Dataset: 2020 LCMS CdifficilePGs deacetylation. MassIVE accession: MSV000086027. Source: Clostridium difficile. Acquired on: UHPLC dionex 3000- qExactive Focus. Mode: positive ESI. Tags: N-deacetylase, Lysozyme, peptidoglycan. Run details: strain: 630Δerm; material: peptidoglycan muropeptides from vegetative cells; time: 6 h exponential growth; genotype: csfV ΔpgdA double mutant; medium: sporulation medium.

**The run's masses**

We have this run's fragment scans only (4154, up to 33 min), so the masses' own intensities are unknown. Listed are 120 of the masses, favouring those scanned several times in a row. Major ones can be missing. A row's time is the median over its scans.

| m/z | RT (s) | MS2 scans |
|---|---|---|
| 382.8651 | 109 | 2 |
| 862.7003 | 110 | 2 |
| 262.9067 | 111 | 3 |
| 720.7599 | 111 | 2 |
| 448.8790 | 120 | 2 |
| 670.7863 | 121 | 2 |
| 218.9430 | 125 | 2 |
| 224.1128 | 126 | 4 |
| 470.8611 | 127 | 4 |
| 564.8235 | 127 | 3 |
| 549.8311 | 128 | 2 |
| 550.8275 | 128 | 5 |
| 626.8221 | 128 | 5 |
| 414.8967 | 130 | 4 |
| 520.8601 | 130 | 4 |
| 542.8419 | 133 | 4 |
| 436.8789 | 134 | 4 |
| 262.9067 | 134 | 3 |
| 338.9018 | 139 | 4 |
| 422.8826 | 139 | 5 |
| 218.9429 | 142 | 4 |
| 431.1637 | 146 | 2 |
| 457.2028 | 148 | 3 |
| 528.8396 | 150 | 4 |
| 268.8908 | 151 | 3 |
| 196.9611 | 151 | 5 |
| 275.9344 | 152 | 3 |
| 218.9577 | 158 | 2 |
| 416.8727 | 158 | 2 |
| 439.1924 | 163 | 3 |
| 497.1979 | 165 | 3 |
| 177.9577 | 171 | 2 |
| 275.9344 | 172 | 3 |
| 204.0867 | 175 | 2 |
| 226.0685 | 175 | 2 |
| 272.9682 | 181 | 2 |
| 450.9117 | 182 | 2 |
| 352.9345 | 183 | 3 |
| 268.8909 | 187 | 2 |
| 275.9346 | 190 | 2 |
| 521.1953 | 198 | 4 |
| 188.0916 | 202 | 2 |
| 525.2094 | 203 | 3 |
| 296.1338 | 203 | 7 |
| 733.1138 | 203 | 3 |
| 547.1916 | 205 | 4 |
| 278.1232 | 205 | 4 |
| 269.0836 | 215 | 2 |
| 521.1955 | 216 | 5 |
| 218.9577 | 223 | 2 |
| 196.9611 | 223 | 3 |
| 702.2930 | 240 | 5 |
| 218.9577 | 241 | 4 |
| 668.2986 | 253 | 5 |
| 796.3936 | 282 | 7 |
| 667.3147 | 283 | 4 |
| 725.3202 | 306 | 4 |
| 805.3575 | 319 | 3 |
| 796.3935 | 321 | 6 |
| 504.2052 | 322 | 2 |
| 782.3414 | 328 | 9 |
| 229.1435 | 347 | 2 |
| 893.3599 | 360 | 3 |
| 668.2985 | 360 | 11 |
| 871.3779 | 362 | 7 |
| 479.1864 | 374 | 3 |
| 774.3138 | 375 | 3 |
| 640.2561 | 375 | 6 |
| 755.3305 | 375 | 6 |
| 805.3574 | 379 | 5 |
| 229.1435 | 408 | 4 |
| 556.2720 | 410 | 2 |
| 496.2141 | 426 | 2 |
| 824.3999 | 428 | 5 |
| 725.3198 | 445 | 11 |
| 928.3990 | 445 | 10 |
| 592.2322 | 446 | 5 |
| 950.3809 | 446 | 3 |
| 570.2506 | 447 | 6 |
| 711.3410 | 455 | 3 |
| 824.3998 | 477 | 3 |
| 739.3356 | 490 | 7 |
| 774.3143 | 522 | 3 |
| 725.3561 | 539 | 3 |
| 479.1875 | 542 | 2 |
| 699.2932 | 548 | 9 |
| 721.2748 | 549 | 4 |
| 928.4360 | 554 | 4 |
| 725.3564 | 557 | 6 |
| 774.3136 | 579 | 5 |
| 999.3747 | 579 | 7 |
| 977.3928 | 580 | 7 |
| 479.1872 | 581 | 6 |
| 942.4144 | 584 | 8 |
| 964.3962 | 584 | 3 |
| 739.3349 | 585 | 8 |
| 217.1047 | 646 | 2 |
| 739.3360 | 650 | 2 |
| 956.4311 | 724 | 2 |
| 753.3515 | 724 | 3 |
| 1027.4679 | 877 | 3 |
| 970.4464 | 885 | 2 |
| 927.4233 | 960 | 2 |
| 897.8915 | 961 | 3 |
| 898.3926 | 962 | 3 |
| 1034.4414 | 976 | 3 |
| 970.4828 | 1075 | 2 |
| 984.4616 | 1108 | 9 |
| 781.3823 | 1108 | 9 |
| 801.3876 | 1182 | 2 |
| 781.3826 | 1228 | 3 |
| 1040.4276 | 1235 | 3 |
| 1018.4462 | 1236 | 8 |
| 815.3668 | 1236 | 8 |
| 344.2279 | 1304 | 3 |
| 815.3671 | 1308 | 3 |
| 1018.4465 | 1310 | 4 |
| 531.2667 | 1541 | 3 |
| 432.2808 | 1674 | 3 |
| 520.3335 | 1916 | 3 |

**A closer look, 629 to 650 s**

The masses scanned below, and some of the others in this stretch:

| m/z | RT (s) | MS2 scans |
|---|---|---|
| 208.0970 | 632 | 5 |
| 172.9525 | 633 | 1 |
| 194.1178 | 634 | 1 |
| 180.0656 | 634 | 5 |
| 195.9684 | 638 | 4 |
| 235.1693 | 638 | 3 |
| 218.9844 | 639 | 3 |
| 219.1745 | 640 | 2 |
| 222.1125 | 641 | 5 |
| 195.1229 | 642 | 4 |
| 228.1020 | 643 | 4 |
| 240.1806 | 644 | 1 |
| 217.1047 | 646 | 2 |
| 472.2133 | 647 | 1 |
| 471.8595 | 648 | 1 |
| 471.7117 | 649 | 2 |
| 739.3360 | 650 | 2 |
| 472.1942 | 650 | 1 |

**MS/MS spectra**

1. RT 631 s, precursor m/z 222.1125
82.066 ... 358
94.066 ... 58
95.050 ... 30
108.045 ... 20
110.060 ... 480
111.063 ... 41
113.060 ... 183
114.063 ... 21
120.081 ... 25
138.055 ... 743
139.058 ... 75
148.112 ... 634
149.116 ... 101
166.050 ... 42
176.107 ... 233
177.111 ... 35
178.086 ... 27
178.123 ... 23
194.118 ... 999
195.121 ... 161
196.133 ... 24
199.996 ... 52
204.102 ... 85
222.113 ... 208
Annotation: Likely formula C12H15NO3 ([M+H]+, ion C12H16NO3+). Confidence 0.82.
Peak formulas, by exact mass: 82.066 C5H8N+ (C7H8O3 lost) | 94.066 C6H8N+ (C6H8O3 lost) | 110.060 C6H8NO+ (C6H8O2 lost) | 113.060 C6H9O2+ (C6H7NO lost) | 138.055 C7H8NO2+ (C5H8O lost) | 148.112 C10H14N+ (C2H2O3 lost) | 166.050 C8H8NO3+ (C4H8 lost) | 176.107 C11H14NO+ (CH2O2 lost) | 194.118 C11H16NO2+ (CO lost) | 204.102 C12H14NO2+ (H2O lost) | 222.113 C12H16NO3+ (precursor)

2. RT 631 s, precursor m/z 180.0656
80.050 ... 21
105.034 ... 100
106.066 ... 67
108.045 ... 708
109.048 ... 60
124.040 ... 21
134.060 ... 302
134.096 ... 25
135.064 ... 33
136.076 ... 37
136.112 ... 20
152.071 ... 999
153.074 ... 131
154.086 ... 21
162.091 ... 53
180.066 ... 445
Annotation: Likely formula C9H9NO3 ([M+H]+, ion C9H10NO3+). Confidence 0.90.
Peak formulas, by exact mass: 105.034 C7H5O+ (C2H5NO2 lost) | 106.066 C7H8N+ (C2H2O3 lost) | 108.045 C6H6NO+ (C3H4O2 lost) | 134.060 C8H8NO+ (CH2O2 lost) | 152.071 C8H10NO2+ (CO lost) | 180.066 C9H10NO3+ (precursor)

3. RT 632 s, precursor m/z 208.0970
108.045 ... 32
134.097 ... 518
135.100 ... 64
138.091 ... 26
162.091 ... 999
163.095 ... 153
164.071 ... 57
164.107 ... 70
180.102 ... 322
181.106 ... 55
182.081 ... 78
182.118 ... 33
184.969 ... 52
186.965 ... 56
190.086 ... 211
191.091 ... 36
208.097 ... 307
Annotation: Likely formula C11H13NO3 ([M+H]+, ion C11H14NO3+). Confidence 0.77.
Peak formulas, by exact mass: 134.097 C9H12N+ (C2H2O3 lost) | 162.091 C10H12NO+ (CH2O2 lost) | 164.071 C9H10NO2+ (C2H4O lost) | 164.107 C10H14NO+ (CO2 lost) | 180.102 C10H14NO2+ (CO lost) | 182.081 C9H12NO3+ (C2H2 lost) | 190.086 C11H12NO2+ (H2O lost) | 208.097 C11H14NO3+ (precursor)

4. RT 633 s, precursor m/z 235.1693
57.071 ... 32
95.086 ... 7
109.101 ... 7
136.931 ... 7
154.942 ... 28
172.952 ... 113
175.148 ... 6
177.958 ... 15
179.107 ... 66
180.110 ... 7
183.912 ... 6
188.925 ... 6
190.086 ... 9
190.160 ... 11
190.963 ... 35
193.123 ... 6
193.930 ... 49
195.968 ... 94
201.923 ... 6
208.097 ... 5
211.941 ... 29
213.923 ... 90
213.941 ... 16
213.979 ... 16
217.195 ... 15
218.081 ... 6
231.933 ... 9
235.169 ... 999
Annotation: Small ions: 109.101 C8H13+, 95.086 C7H11+.

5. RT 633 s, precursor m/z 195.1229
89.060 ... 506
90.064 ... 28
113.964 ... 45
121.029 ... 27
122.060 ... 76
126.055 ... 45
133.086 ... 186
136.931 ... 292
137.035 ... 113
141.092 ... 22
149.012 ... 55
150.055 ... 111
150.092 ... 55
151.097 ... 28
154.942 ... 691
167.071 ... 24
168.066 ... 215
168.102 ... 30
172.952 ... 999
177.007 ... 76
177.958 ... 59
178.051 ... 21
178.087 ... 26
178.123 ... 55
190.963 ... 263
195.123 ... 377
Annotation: Small ions: 150.092 C9H12NO+, 133.086 C6H13O3+, 122.060 C7H8NO+, 89.060 C4H9O2+.

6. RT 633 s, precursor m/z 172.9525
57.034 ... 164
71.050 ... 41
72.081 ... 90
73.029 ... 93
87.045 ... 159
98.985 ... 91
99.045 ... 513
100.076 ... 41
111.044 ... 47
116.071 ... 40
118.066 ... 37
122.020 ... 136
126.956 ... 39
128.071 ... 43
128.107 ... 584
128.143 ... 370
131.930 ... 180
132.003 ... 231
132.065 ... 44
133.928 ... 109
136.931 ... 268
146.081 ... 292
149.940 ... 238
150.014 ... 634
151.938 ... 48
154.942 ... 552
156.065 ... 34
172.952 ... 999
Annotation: Mass differences fit H2O to 154.942.

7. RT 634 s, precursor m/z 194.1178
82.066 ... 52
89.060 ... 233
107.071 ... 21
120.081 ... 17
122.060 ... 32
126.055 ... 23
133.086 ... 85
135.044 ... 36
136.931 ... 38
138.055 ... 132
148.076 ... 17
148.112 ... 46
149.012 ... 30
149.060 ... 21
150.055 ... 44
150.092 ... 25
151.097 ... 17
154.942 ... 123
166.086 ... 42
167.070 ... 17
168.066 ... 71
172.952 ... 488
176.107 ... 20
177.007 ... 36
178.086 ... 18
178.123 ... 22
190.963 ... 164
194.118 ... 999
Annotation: Likely formula C11H15NO2 ([M+H]+, ion C11H16NO2+).

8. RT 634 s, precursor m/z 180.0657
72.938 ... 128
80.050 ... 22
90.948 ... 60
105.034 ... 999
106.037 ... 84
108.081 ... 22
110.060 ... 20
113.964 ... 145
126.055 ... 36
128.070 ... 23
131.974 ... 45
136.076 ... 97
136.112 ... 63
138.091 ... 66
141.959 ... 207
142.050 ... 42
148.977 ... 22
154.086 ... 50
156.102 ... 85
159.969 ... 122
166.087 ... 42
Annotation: Small ions: 136.076 C8H10NO+.

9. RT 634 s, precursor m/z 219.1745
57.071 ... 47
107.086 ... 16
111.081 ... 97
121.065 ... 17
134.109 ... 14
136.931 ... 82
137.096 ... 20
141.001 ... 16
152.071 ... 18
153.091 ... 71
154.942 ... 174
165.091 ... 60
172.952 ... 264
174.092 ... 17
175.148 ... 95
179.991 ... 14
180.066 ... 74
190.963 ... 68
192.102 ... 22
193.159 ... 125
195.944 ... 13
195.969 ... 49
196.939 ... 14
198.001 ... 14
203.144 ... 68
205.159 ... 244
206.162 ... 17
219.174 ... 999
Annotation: Ion formula C15H23O+; adduct and structure open.

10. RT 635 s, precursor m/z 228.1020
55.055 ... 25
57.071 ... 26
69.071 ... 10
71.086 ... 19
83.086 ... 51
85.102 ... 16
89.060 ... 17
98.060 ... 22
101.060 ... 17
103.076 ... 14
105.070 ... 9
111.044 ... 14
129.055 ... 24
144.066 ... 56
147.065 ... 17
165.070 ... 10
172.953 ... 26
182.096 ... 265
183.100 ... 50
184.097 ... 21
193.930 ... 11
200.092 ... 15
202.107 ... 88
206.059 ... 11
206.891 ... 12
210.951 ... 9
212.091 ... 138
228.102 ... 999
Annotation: Likely formula C14H13NO2 ([M+H]+, ion C14H14NO2+).

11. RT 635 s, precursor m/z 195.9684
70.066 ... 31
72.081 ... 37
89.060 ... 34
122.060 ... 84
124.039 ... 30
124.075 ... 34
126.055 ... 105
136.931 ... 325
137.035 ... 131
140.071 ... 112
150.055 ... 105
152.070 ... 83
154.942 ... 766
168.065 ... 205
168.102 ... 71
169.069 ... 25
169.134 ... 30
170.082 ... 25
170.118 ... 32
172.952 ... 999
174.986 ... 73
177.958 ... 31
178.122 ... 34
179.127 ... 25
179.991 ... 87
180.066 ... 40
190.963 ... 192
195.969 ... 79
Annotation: No confident match or formula.

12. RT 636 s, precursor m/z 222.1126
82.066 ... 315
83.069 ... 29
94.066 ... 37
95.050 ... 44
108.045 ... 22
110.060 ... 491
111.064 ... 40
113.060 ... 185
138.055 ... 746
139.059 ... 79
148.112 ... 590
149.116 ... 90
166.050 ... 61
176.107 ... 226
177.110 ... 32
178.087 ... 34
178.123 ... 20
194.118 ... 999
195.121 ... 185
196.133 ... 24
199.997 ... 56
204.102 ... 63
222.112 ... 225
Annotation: Likely formula C12H15NO3 ([M+H]+, ion C12H16NO3+). Confidence 0.82.
Peak formulas, by exact mass: 82.066 C5H8N+ (C7H8O3 lost) | 95.050 C6H7O+ (C6H9NO2 lost) | 110.060 C6H8NO+ (C6H8O2 lost) | 113.060 C6H9O2+ (C6H7NO lost) | 138.055 C7H8NO2+ (C5H8O lost) | 148.112 C10H14N+ (C2H2O3 lost) | 166.050 C8H8NO3+ (C4H8 lost) | 176.107 C11H14NO+ (CH2O2 lost) | 194.118 C11H16NO2+ (CO lost) | 204.102 C12H14NO2+ (H2O lost) | 222.112 C12H16NO3+ (precursor)

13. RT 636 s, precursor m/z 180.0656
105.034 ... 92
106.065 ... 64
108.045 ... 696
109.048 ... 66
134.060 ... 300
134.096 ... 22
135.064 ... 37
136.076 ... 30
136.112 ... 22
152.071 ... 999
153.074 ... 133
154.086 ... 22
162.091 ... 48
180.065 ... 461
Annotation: Likely formula C9H9NO3 ([M+H]+, ion C9H10NO3+). Confidence 0.90.
Peak formulas, by exact mass: 105.034 C7H5O+ (C2H5NO2 lost) | 106.065 C7H8N+ (C2H2O3 lost) | 108.045 C6H6NO+ (C3H4O2 lost) | 134.060 C8H8NO+ (CH2O2 lost) | 152.071 C8H10NO2+ (CO lost) | 180.065 C9H10NO3+ (precursor)

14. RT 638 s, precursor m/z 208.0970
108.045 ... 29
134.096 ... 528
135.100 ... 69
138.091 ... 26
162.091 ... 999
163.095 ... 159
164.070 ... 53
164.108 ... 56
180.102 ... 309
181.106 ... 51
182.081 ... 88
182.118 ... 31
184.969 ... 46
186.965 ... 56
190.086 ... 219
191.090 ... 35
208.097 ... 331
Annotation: Likely formula C11H13NO3 ([M+H]+, ion C11H14NO3+). Confidence 0.77.
Peak formulas, by exact mass: 134.096 C9H12N+ (C2H2O3 lost) | 162.091 C10H12NO+ (CH2O2 lost) | 164.070 C9H10NO2+ (C2H4O lost) | 164.108 C10H14NO+ (CO2 lost) | 180.102 C10H14NO2+ (CO lost) | 182.081 C9H12NO3+ (C2H2 lost) | 190.086 C11H12NO2+ (H2O lost) | 208.097 C11H14NO3+ (precursor)

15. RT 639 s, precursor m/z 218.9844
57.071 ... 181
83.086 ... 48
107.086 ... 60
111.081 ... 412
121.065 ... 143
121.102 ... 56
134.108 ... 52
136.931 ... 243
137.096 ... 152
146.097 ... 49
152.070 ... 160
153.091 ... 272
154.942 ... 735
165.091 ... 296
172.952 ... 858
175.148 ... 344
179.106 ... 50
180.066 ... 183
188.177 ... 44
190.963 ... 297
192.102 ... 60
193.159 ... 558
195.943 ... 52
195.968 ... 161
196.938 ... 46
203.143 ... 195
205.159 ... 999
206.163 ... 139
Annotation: Unassigned.

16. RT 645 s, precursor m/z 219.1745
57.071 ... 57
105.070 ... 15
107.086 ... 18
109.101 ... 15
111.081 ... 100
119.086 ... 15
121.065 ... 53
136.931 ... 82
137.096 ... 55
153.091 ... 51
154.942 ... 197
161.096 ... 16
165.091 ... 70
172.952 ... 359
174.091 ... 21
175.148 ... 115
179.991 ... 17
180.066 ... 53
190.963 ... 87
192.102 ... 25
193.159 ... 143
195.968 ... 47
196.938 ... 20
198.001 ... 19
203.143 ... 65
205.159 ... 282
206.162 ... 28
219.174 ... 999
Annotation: Ion formula C15H23O+; adduct and structure open.

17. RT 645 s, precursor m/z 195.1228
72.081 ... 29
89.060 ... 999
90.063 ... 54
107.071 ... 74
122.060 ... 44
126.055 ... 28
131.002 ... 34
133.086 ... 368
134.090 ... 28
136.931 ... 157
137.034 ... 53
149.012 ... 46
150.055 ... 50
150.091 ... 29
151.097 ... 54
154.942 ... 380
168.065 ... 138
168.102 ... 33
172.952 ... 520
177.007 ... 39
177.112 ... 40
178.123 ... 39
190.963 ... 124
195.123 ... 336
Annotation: Tentative composition C11H16NO2+. What was isolated is the M+1 isotope of that ion.

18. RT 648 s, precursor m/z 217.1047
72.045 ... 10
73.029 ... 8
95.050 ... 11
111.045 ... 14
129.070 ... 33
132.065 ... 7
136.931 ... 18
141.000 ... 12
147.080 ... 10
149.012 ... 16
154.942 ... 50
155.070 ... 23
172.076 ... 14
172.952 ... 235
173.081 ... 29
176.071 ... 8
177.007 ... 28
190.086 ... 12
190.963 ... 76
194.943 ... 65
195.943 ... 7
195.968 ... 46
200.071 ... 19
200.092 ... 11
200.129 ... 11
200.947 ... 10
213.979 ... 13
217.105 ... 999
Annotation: Small ions: 173.081 C8H13O4+, 129.070 C10H9+.

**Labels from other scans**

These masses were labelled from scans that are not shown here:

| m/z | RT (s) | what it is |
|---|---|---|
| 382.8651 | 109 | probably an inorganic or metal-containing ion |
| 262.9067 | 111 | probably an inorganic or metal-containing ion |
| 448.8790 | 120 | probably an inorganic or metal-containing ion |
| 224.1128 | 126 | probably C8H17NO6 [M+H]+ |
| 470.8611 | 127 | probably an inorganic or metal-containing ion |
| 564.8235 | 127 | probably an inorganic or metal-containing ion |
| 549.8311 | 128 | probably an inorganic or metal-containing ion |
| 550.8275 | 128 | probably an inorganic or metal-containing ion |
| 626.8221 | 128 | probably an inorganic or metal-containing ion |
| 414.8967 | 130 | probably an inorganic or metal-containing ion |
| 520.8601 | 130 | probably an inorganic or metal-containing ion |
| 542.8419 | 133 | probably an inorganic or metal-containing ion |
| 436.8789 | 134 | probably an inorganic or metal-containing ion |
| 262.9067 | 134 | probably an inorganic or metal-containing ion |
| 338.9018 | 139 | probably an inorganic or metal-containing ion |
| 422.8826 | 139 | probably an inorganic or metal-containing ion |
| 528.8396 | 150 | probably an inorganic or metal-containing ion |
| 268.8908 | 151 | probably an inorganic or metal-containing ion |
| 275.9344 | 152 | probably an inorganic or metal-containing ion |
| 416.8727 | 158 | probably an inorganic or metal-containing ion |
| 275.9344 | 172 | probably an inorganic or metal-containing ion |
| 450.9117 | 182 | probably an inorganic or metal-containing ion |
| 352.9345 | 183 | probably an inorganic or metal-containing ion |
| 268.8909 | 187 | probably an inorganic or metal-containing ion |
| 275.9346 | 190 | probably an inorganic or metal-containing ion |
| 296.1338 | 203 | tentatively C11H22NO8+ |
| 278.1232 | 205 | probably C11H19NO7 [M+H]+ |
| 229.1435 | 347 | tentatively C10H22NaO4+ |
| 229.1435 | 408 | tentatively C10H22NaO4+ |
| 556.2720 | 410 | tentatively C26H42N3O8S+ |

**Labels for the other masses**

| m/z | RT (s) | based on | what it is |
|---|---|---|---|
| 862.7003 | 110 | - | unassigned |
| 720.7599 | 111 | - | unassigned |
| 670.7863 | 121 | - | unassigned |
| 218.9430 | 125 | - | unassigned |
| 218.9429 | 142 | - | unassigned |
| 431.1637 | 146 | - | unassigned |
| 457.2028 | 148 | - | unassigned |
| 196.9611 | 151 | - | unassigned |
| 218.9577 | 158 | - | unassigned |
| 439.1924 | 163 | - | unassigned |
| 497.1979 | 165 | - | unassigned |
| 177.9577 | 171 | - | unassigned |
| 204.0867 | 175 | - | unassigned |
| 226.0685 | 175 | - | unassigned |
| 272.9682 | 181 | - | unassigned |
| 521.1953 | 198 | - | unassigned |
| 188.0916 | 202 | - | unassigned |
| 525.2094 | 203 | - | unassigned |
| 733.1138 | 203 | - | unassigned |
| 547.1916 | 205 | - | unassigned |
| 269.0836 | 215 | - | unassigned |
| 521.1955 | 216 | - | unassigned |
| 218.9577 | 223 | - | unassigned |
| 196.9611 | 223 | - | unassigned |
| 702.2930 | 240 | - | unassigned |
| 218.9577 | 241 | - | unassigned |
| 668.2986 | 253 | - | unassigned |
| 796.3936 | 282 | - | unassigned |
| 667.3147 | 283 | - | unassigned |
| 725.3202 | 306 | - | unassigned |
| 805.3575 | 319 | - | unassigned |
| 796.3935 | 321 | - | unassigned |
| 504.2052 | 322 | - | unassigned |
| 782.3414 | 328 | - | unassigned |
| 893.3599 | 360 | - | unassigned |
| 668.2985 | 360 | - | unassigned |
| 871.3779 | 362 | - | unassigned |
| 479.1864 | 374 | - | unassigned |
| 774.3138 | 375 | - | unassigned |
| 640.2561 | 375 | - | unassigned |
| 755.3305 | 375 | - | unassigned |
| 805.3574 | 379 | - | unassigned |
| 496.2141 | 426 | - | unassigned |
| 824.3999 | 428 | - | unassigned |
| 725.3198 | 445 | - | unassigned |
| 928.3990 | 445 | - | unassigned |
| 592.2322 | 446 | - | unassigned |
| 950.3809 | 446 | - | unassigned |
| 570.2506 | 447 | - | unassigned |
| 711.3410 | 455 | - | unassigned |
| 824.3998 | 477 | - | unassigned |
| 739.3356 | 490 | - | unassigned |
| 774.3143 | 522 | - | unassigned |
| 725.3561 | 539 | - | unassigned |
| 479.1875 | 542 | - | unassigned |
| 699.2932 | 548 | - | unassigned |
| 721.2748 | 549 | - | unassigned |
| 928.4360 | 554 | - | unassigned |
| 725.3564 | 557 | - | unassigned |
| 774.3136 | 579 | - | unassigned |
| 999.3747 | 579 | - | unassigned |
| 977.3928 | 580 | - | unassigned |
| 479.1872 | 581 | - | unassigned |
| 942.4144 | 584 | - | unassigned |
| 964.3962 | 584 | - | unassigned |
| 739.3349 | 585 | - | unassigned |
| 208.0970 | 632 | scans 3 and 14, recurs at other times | probably C11H13NO3 [M+H]+ (perhaps background, or a peak's tail) |
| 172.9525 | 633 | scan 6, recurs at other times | unassigned (perhaps background, or a peak's tail) |
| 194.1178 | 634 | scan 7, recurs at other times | probably C11H15NO2 [M+H]+ (perhaps background, or a peak's tail) |
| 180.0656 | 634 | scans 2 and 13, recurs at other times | probably C9H9NO3 [M+H]+ (perhaps background, or a peak's tail) |
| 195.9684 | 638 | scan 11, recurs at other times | unassigned (perhaps background, or a peak's tail) |
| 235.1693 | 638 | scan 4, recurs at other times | unassigned (perhaps background, or a peak's tail) |
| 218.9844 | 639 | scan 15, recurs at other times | unassigned (perhaps background, or a peak's tail) |
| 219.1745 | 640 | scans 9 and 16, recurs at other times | probably C15H23O+ (perhaps background, or a peak's tail) |
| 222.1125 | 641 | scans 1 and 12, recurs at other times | probably C12H15NO3 [M+H]+ (perhaps background, or a peak's tail) |
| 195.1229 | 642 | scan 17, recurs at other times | perhaps an isotope peak of C11H16NO2+ (perhaps background, or a peak's tail) |
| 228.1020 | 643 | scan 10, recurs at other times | probably C14H13NO2 [M+H]+ (perhaps background, or a peak's tail) |
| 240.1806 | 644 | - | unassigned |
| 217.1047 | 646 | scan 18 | unassigned |
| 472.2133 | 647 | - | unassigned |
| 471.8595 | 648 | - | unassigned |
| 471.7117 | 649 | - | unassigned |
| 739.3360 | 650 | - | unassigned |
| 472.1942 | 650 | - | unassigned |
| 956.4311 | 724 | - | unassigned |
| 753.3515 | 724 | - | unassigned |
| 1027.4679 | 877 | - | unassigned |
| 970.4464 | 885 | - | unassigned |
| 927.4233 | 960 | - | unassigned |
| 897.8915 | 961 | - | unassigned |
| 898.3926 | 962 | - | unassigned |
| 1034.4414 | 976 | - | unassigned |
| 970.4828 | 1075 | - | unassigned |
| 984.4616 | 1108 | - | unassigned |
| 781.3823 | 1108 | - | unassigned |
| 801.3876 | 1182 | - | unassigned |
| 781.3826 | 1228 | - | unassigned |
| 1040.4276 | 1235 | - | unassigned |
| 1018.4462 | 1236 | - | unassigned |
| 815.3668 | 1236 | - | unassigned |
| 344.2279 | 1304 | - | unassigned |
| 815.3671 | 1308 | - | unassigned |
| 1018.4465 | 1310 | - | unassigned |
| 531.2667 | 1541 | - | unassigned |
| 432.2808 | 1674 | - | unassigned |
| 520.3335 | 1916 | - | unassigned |